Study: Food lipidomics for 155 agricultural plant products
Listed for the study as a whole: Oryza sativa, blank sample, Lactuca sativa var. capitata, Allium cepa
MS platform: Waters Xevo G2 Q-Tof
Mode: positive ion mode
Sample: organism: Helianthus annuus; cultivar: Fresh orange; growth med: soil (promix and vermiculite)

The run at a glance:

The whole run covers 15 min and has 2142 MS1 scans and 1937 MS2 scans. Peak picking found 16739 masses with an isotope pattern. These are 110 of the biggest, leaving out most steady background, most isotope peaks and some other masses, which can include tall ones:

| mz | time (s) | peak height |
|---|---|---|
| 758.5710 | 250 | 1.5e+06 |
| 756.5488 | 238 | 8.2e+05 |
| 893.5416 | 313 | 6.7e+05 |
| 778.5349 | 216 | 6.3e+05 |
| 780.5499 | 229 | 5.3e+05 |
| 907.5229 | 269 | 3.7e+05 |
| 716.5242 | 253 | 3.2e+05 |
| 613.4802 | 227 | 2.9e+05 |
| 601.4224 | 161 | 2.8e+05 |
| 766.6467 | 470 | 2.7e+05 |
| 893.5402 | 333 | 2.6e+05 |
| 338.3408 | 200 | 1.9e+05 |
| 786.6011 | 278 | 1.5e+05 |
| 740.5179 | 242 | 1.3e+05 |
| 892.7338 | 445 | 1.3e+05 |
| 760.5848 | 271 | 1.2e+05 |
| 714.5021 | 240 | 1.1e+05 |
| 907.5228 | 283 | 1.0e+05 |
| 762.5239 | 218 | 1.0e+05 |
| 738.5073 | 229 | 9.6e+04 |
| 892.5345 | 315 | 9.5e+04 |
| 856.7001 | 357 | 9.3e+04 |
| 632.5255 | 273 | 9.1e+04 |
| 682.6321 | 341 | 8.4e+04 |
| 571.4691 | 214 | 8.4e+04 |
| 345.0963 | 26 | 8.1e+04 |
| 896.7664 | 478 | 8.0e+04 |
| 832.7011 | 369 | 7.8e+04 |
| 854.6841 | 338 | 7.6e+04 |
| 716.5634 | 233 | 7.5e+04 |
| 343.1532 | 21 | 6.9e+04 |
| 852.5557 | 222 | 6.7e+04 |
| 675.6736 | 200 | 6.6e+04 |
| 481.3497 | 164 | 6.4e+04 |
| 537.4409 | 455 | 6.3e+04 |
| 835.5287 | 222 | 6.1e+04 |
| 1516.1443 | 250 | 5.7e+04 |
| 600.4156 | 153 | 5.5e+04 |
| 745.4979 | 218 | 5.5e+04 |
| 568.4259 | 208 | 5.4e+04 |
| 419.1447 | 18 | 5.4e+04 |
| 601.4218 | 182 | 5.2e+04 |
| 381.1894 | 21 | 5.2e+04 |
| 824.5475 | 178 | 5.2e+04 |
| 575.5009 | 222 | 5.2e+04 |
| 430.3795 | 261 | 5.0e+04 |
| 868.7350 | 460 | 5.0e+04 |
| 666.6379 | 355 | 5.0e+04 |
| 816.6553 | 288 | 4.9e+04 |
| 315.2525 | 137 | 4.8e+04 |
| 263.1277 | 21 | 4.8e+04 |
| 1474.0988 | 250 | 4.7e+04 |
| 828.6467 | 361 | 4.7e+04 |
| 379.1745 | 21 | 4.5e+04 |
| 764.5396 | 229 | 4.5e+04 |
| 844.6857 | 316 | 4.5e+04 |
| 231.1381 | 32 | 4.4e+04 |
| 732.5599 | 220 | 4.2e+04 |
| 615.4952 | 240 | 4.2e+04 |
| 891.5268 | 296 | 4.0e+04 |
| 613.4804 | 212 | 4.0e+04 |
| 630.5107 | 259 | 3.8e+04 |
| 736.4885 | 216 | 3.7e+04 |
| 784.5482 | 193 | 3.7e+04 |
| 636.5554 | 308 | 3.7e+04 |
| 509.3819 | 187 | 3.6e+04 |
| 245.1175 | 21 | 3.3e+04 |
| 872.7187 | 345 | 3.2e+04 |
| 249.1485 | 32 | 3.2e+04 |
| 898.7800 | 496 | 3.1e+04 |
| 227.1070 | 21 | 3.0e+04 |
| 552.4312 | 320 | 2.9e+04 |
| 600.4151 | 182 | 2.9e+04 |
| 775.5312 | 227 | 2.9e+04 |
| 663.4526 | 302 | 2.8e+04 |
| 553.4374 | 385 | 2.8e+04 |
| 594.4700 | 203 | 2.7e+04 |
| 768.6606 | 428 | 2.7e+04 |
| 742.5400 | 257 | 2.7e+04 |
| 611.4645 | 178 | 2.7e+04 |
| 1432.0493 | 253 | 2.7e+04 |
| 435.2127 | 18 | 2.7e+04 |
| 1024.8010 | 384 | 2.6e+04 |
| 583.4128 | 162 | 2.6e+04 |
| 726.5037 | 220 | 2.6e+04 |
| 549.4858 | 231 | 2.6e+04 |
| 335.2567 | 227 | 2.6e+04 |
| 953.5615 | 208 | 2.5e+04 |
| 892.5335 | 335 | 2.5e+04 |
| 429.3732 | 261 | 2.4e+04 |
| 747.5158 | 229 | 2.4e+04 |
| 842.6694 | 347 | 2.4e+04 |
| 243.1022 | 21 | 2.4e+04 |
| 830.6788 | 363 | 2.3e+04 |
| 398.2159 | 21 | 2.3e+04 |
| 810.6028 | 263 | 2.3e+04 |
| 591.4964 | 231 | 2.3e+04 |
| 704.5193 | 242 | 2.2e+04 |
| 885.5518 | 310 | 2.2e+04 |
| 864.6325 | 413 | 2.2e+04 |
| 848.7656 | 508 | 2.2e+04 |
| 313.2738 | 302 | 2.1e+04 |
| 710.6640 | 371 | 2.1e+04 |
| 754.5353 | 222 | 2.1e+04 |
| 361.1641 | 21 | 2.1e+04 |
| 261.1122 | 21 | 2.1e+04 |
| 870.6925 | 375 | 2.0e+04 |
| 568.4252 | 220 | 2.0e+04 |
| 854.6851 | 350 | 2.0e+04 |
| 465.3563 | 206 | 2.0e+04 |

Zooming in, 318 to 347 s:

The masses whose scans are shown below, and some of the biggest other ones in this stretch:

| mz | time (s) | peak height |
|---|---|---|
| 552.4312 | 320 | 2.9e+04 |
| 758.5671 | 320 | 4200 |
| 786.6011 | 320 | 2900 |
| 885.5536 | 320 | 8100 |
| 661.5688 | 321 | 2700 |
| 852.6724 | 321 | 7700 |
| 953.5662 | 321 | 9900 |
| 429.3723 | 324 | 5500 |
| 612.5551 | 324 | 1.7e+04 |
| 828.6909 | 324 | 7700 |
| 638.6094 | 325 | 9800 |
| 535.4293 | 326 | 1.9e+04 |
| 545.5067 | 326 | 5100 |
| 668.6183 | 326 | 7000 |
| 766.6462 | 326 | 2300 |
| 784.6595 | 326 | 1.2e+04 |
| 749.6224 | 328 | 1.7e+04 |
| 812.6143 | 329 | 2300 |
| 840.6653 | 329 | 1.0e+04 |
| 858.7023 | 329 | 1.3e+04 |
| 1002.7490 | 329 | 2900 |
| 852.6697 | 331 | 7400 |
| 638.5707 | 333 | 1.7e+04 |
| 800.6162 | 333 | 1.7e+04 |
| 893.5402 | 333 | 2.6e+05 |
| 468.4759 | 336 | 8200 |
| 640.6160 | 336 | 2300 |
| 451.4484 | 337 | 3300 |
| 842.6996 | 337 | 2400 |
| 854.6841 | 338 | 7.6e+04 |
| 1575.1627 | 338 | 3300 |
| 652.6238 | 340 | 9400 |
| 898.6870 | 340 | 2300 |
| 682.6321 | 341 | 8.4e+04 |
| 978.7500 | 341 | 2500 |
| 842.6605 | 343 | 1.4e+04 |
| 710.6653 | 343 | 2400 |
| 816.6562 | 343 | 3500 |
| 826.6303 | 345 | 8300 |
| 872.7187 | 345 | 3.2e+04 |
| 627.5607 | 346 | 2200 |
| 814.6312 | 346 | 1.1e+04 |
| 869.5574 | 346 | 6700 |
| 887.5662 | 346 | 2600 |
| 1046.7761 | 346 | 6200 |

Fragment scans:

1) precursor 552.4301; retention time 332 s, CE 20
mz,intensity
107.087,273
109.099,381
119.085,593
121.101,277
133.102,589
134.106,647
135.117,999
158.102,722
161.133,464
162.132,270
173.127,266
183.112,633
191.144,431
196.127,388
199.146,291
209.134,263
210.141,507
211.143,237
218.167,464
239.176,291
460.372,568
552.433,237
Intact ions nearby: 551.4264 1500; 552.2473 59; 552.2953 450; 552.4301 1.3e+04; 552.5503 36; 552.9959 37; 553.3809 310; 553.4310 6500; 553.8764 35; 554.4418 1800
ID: Low-mass fragments fit 161.133 C12H17+, 135.117 C10H15+, 133.102 C10H13+. Formula: undetermined. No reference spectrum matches.

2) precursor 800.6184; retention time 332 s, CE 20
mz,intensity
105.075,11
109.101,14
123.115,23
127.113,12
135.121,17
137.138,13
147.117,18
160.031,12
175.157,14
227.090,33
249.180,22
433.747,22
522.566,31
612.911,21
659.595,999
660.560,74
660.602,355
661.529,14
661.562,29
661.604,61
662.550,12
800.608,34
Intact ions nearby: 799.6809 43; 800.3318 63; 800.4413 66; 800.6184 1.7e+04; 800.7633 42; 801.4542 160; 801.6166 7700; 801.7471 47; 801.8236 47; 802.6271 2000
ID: phosphatidylethanolamine; PE 40:2; C45H86NO8P; [M+H]+.
Annotated peaks:
  m/z 800.608 C45H87NO8P+ (precursor)
  m/z 660.602 C39H83NO4P+ loss of C6H4O4
  m/z 660.560 C41H74NO5+
  m/z 659.595 C43H79O4+ loss of C2H8NO4P

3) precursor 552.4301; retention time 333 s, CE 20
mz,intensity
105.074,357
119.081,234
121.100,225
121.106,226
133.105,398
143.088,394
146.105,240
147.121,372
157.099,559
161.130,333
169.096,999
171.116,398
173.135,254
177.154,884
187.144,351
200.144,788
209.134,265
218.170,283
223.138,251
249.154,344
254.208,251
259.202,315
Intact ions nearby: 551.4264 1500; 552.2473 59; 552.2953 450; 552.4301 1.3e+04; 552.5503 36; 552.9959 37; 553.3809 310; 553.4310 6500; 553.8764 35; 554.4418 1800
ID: Formula: undetermined. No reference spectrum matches.

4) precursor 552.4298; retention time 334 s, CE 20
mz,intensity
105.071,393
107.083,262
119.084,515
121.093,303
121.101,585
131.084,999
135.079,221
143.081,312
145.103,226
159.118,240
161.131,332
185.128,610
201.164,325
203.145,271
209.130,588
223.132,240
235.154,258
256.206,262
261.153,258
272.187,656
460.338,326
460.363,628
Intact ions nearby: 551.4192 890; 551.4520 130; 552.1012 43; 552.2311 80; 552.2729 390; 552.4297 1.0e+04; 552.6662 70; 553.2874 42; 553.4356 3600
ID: Low-mass fragments fit 159.118 C12H15+, 105.071 C8H9+. Formula: undetermined. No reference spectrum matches.

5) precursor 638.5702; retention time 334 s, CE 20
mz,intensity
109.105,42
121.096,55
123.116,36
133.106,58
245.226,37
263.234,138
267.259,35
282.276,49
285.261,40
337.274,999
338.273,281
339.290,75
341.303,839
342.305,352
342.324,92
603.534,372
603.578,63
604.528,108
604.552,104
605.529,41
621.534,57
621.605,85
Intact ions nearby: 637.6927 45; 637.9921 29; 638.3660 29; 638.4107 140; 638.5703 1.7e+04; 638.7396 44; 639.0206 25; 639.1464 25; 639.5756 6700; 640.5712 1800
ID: Level 3: DG 18:0_18:2 | C39H72O5 | [M+NH4]+. Double-bond positions are not determined.
Annotated peaks:
  m/z 604.528 C38H70NO4+
  m/z 603.534 C39H71O4+ loss of H2O + NH3
  m/z 341.303 C21H41O3+
  m/z 339.290 C21H39O3+
  m/z 337.274 C21H37O3+

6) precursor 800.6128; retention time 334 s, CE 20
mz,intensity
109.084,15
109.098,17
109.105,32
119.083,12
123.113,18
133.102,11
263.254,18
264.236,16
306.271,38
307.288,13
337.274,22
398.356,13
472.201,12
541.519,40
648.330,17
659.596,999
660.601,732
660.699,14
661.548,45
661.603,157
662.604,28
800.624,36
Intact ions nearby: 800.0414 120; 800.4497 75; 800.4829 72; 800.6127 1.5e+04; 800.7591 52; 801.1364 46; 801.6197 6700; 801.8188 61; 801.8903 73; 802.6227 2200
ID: Lipid: PE 40:2 (C45H86NO8P, [M+H]+).
Annotated peaks:
  m/z 800.624 C45H87NO8P+ (precursor)
  m/z 660.601 C39H83NO4P+ loss of C6H4O4
  m/z 659.596 C43H79O4+ loss of C2H8NO4P

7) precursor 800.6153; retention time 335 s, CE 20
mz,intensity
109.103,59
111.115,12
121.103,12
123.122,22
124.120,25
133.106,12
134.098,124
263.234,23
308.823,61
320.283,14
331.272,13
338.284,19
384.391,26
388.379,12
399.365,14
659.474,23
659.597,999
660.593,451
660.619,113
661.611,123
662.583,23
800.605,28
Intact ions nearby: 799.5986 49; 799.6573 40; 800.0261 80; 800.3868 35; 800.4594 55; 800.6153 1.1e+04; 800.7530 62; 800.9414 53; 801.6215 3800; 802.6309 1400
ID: Fragments are those of a phosphatidylethanolamine. Mass fits PE 40:2, C45H86NO8P, as [M+H]+.
Annotated peaks:
  m/z 661.611 C43H81O4+ loss of C2H6NO4P
  m/z 660.593 C42H78NO4+ loss of C3H9O4P
  m/z 659.597 C43H79O4+ loss of C2H8NO4P

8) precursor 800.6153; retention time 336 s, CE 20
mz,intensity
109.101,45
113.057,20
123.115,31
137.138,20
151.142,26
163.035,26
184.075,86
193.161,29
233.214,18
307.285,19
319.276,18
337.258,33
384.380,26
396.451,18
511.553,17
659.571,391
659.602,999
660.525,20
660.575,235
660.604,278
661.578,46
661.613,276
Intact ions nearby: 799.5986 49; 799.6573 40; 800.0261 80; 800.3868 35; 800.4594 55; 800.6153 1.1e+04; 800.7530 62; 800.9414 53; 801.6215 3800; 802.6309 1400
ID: The ion is C45H87NO8P+. Estimated probability 1.00.
Annotated peaks:
  m/z 661.613 C43H81O4+ loss of C2H6NO4P
  m/z 659.602 C43H79O4+ loss of C2H8NO4P
  m/z 659.571 C39H80O5P+ loss of C6H7NO3
  m/z 109.101 C8H13+

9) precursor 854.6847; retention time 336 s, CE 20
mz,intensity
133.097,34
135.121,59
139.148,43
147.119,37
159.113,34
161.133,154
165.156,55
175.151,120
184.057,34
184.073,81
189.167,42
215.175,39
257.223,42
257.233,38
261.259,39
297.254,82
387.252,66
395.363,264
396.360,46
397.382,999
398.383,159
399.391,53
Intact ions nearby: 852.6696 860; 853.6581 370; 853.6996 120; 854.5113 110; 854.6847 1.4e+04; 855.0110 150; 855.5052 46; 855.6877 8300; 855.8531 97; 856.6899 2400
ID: CCC=CCC=CCC=CCCCCCCCC(=O)OCC1OC(OC2CCC3(C)C(=CCC4C3CCC3(C)C(C(C)CCC(CC)C(C)C)CCC43)C2)C(O)C(O)C1O or a close isomer (C53H88O7, [M+NH4]+). Estimated probability 0.93. Likely class: Steroids and steroid derivatives. A better scan would help confirm this.
Annotated peaks:
  m/z 397.382 C29H49+
  m/z 387.252 C24H35O4+
  m/z 161.133 C12H17+
  m/z 139.148 C10H19+
Possible structures for C53H88O7 [M+NH4]+ (probability):
  24% CCC=CCC=CCC=CCCCCCCCC(=O)OCC1OC(OC2CCC3(C)C(=CCC4C3CCC3(C)C(C(C)CCC(CC)C(C)C)CCC43)C2)C(O)C(O)C1O
  76% not listed

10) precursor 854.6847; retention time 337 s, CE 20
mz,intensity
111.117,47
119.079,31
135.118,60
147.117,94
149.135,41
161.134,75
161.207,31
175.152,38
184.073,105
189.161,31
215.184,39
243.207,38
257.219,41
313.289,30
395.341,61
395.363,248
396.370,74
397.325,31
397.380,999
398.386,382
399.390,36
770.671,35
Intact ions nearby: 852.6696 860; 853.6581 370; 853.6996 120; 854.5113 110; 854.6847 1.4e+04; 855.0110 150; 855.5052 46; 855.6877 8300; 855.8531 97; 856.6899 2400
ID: Tentatively CCC=CCC=CCC=CCCCCCCCC(=O)OCC1OC(OC2CCC3(C)C(=CCC4C3CCC3(C)C(C(C)CCC(CC)C(C)C)CCC43)C2)C(O)C(O)C1O or a related isomer (C53H88O7, [M+NH4]+). A better scan would help confirm this. Estimated probability 0.61.
Annotated peaks:
  m/z 397.380 C29H49+
  m/z 147.117 C11H15+
  m/z 135.118 C10H15+
  m/z 111.117 C8H15+
Possible structures for C53H88O7 [M+NH4]+ (probability):
  19% CCC=CCC=CCC=CCCCCCCCC(=O)OCC1OC(OC2CCC3(C)C(=CCC4C3CCC3(C)C(C(C)CCC(CC)C(C)C)CCC43)C2)C(O)C(O)C1O
  81% not listed

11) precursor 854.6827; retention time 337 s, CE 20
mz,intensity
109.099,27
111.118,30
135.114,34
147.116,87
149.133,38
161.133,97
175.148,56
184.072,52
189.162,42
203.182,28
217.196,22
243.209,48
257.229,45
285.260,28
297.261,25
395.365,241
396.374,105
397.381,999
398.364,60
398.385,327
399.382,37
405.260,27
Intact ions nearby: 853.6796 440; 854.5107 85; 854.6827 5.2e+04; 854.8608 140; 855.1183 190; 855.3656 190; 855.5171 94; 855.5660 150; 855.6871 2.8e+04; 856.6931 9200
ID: C53H92NO7+; most likely C53H88O7 as [M+NH4]+. No structure assigned. Estimated probability 0.92.
Annotated peaks:
  m/z 398.364 C24H48NO3+
  m/z 397.381 C29H49+
  m/z 395.365 C29H47+
  m/z 243.209 C18H27+
  m/z 175.148 C13H19+
  m/z 161.133 C12H17+
  m/z 147.116 C11H15+
Possible structures for C53H88O7 [M+NH4]+ (probability):
  15% CCCCCC=CCC=CCC=CCCCCC(=O)OCC1OC(OC2CCC3(C)C(=CCC4C3CCC3(C)C(C(C)CCC(CC)C(C)C)CCC43)C2)C(O)C(O)C1O (in silico)
  85% not listed

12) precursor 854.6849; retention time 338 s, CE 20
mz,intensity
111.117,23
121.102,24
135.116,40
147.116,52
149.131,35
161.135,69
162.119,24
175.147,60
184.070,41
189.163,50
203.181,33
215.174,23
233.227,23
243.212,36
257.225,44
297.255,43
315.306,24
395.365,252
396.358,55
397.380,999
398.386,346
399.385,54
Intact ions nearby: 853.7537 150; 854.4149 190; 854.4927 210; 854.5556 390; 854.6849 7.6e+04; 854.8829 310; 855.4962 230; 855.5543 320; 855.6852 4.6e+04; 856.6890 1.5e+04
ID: C53H92NO7+; most likely C53H88O7 as [M+NH4]+. No structure assigned. Estimated probability 0.92.
Annotated peaks:
  m/z 397.380 C29H49+
  m/z 395.365 C29H47+
  m/z 297.255 C22H33+
  m/z 257.225 C19H29+
  m/z 189.163 C14H21+
  m/z 175.147 C13H19+
  m/z 147.116 C11H15+
  m/z 135.116 C10H15+
Possible structures for C53H88O7 [M+NH4]+ (probability):
  15% CCCCCC=CCC=CCC=CCCCCC(=O)OCC1OC(OC2CCC3(C)C(=CCC4C3CCC3(C)C(C(C)CCC(CC)C(C)C)CCC43)C2)C(O)C(O)C1O (in silico)
  85% not listed

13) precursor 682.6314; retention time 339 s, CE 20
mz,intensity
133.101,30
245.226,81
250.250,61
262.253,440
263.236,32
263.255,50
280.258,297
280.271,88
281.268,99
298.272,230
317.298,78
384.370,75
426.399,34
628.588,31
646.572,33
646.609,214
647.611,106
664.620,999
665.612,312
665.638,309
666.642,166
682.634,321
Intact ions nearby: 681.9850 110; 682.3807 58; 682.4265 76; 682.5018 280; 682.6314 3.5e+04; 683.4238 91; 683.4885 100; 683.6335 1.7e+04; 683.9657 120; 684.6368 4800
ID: A weak lead: Cer 42:1;O4, C42H83NO5, [M+H]+. Estimated probability 0.58.
Annotated peaks:
  m/z 682.634 C42H84NO5+ (precursor)
  m/z 665.612 C42H81O5+ loss of NH3
  m/z 664.620 C42H82NO4+ loss of H2O
  m/z 646.609 C42H80NO3+ loss of 2 H2O
  m/z 298.272 C18H36NO2+
  m/z 262.253 C18H32N+
  m/z 245.226 C18H29+

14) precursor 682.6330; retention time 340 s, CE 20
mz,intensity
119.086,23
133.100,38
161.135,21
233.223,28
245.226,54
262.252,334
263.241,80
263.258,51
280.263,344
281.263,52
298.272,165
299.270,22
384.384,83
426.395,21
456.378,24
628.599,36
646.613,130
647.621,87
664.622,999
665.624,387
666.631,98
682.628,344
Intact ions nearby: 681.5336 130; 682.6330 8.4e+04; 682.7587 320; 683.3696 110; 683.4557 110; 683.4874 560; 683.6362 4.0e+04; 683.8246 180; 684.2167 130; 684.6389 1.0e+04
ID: C42H84NO5+; most likely C42H83NO5 as [M+H]+. No structure assigned. Estimated probability 0.98. Likely class: Sphingolipids.
Annotated peaks:
  m/z 682.628 C42H84NO5+ (precursor)
  m/z 664.622 C42H82NO4+ loss of H2O
  m/z 646.613 C42H80NO3+ loss of 2 H2O
  m/z 384.384 C24H50NO2+
  m/z 298.272 C18H36NO2+
  m/z 280.263 C18H34NO+
  m/z 262.252 C18H32N+
  m/z 245.226 C18H29+

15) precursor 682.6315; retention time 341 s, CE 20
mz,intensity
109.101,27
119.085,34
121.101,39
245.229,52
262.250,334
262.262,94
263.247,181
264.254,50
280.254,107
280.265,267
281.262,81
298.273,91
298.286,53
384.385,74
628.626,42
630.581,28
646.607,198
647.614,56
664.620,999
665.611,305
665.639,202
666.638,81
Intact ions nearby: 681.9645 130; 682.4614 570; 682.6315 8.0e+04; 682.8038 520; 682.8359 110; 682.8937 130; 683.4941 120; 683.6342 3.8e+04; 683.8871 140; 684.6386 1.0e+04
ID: C42H84NO5+; most likely C42H83NO5 as [M+H]+. No structure assigned. Estimated probability 0.98.
Annotated peaks:
  m/z 665.611 C42H81O5+ loss of NH3
  m/z 664.620 C42H82NO4+ loss of H2O
  m/z 628.626 C39H82NO4+ loss of C3H2O
  m/z 384.385 C24H50NO2+
  m/z 298.273 C18H36NO2+
  m/z 280.265 C18H34NO+
  m/z 245.229 C18H29+

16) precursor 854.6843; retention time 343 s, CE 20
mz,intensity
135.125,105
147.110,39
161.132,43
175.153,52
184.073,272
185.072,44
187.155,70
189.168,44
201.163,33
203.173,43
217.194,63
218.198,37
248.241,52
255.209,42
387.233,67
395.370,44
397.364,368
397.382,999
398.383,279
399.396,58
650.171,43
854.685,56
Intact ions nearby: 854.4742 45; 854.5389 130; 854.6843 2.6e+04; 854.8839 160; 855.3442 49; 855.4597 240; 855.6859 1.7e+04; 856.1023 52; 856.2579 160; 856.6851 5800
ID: Likely CCC=CCC=CCC=CCCCCCCCC(=O)OCC1OC(OC2CCC3(C)C(=CCC4C3CCC3(C)C(C(C)CCC(CC)C(C)C)CCC43)C2)C(O)C(O)C1O or a close isomer (C53H88O7, [M+NH4]+). Estimated probability 0.75.
Annotated peaks:
  m/z 854.685 C53H92NO7+ (precursor)
  m/z 399.396 C29H51+
  m/z 397.382 C29H49+
  m/z 397.364 C25H49O3+
  m/z 395.370 C29H47+
  m/z 387.233 C27H31O2+
  m/z 255.209 C19H27+
  m/z 217.194 C16H25+
  m/z 161.132 C12H17+
Possible structures for C53H88O7 [M+NH4]+ (probability):
  14% CCC=CCC=CCC=CCCCCCCCC(=O)OCC1OC(OC2CCC3(C)C(=CCC4C3CCC3(C)C(C(C)CCC(CC)C(C)C)CCC43)C2)C(O)C(O)C1O
  3% CC=C(CCC(C)C1CCC2C3CC=C4CC(OC5OC(COC(=O)CCCCCCCC=CCC=CCCCCC)C(O)C(O)C5O)CCC4(C)C3CCC12C)C(C)C
  3% CCCCCCC=CCC=CCCCCCCCC(=O)OCC1OC(OC2CCC3(C)C(=CCC4C3CCC3(C)C(C(C)C=CC(C)C(C)C)CCC43)C2)C(O)C(O)C1O
  80% not listed

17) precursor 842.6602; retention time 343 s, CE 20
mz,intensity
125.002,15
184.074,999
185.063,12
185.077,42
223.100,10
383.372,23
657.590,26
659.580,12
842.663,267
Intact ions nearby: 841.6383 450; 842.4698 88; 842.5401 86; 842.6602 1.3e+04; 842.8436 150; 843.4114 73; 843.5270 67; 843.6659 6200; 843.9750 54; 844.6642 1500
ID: PC 40:2, C48H92NO8P, [M+H]+; phosphatidylcholine by its class-specific fragments. Sum composition; the individual chains are not resolved.
Annotated peaks:
  m/z 842.663 C48H93NO8P+ (precursor)
  m/z 184.074 C5H15NO4P+

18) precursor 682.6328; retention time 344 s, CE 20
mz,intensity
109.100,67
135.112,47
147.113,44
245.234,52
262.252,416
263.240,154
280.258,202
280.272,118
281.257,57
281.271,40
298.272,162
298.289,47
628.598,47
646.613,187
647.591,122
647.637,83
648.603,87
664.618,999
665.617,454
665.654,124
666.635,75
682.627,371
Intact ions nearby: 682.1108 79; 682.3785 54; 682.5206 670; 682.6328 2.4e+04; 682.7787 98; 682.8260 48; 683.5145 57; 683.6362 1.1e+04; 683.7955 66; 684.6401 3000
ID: C42H84NO5+; most likely C42H83NO5 as [M+H]+. No structure assigned. Estimated probability 0.75.
Annotated peaks:
  m/z 682.627 C42H84NO5+ (precursor)
  m/z 664.618 C42H82NO4+ loss of H2O
  m/z 646.613 C42H80NO3+ loss of 2 H2O
  m/z 628.598 C42H78NO2+ loss of 3 H2O
  m/z 298.272 C18H36NO2+
  m/z 262.252 C18H32N+
  m/z 109.100 C8H13+

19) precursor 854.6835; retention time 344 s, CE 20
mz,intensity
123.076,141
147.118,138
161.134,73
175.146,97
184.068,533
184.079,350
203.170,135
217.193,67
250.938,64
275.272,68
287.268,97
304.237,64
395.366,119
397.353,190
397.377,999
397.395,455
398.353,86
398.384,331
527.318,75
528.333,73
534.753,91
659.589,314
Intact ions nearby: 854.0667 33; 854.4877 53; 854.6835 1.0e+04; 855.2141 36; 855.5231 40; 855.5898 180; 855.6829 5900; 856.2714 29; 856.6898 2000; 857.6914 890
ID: The ion is C53H92NO7+. A better scan would help confirm this. Much of the strong signal is not assigned to this ion.

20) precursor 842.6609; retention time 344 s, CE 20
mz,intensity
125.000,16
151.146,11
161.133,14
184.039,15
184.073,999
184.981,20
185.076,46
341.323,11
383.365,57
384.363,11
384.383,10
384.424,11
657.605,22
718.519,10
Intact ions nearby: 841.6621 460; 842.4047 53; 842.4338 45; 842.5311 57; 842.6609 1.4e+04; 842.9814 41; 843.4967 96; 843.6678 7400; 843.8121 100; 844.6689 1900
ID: [M+H]+ of PC 40:2, C48H92NO8P (rule-based lipid annotation). Sum composition; the individual chains are not resolved.
Annotated peaks:
  m/z 383.365 C28H47+
  m/z 184.073 C5H15NO4P+

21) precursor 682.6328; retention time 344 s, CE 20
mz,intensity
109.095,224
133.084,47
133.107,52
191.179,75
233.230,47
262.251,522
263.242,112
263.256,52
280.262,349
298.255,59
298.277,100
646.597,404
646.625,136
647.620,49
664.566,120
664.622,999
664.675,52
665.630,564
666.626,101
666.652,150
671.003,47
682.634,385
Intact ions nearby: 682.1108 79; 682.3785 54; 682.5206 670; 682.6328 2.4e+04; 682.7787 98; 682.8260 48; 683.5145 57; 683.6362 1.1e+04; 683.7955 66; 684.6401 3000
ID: C42H84NO5+; most likely C42H83NO5 as [M+H]+. No structure assigned. Estimated probability 0.79.
Annotated peaks:
  m/z 682.634 C42H84NO5+ (precursor)
  m/z 664.622 C42H82NO4+ loss of H2O
  m/z 298.255 C21H32N+
  m/z 280.262 C18H34NO+
  m/z 262.251 C18H32N+
  m/z 191.179 C14H23+

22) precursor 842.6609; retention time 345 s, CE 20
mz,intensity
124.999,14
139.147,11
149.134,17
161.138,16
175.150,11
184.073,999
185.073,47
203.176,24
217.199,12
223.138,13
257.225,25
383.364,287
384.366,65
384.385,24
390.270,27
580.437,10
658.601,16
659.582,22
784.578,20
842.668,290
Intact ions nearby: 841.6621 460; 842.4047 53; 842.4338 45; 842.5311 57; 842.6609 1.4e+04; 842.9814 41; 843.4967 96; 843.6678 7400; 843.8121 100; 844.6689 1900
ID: PC 40:2, C48H92NO8P, [M+H]+; phosphatidylcholine by its class-specific fragments.
Annotated peaks:
  m/z 842.668 C48H93NO8P+ (precursor)
  m/z 383.364 C28H47+
  m/z 184.073 C5H15NO4P+

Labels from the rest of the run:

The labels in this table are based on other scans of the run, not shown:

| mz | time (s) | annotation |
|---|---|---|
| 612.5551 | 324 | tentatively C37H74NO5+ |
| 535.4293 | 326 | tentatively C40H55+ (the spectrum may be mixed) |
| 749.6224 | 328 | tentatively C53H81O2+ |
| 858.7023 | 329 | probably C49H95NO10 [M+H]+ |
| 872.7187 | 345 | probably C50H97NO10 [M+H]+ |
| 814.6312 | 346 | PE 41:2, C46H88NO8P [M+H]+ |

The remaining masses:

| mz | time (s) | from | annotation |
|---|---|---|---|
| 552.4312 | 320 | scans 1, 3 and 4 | unknown |
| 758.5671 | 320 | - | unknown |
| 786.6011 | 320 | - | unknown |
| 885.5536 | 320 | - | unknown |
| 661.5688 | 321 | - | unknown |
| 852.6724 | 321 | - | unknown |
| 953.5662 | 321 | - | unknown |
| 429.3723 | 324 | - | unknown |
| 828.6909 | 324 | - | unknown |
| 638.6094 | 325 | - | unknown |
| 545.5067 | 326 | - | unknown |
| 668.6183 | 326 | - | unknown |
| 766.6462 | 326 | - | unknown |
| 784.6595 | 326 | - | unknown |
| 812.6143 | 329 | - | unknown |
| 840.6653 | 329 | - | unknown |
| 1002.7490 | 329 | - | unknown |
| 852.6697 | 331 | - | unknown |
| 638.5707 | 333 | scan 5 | DG 18:0_18:2, C39H72O5 [M+NH4]+ |
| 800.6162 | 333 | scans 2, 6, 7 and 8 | PE 40:2, C45H86NO8P [M+H]+ |
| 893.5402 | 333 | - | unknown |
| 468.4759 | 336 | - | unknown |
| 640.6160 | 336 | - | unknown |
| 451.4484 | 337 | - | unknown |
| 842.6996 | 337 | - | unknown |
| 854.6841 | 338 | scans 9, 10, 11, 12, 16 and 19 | likely CCC=CCC=CCC=CCCCCCCCC(=O)OCC1OC(OC2CCC3(C)C(=CCC4C3CCC3(C)C(C(C)CCC(CC)C(C)C)CCC43)C2)C(O)C(O)C1O or an isomer, C53H88O7 [M+NH4]+ |
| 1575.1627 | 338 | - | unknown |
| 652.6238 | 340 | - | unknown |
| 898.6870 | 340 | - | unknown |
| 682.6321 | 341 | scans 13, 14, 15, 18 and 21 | tentatively Cer 42:1;O4, C42H83NO5 [M+H]+ |
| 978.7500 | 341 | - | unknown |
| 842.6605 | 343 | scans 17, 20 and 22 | PC 40:2, C48H92NO8P [M+H]+ |
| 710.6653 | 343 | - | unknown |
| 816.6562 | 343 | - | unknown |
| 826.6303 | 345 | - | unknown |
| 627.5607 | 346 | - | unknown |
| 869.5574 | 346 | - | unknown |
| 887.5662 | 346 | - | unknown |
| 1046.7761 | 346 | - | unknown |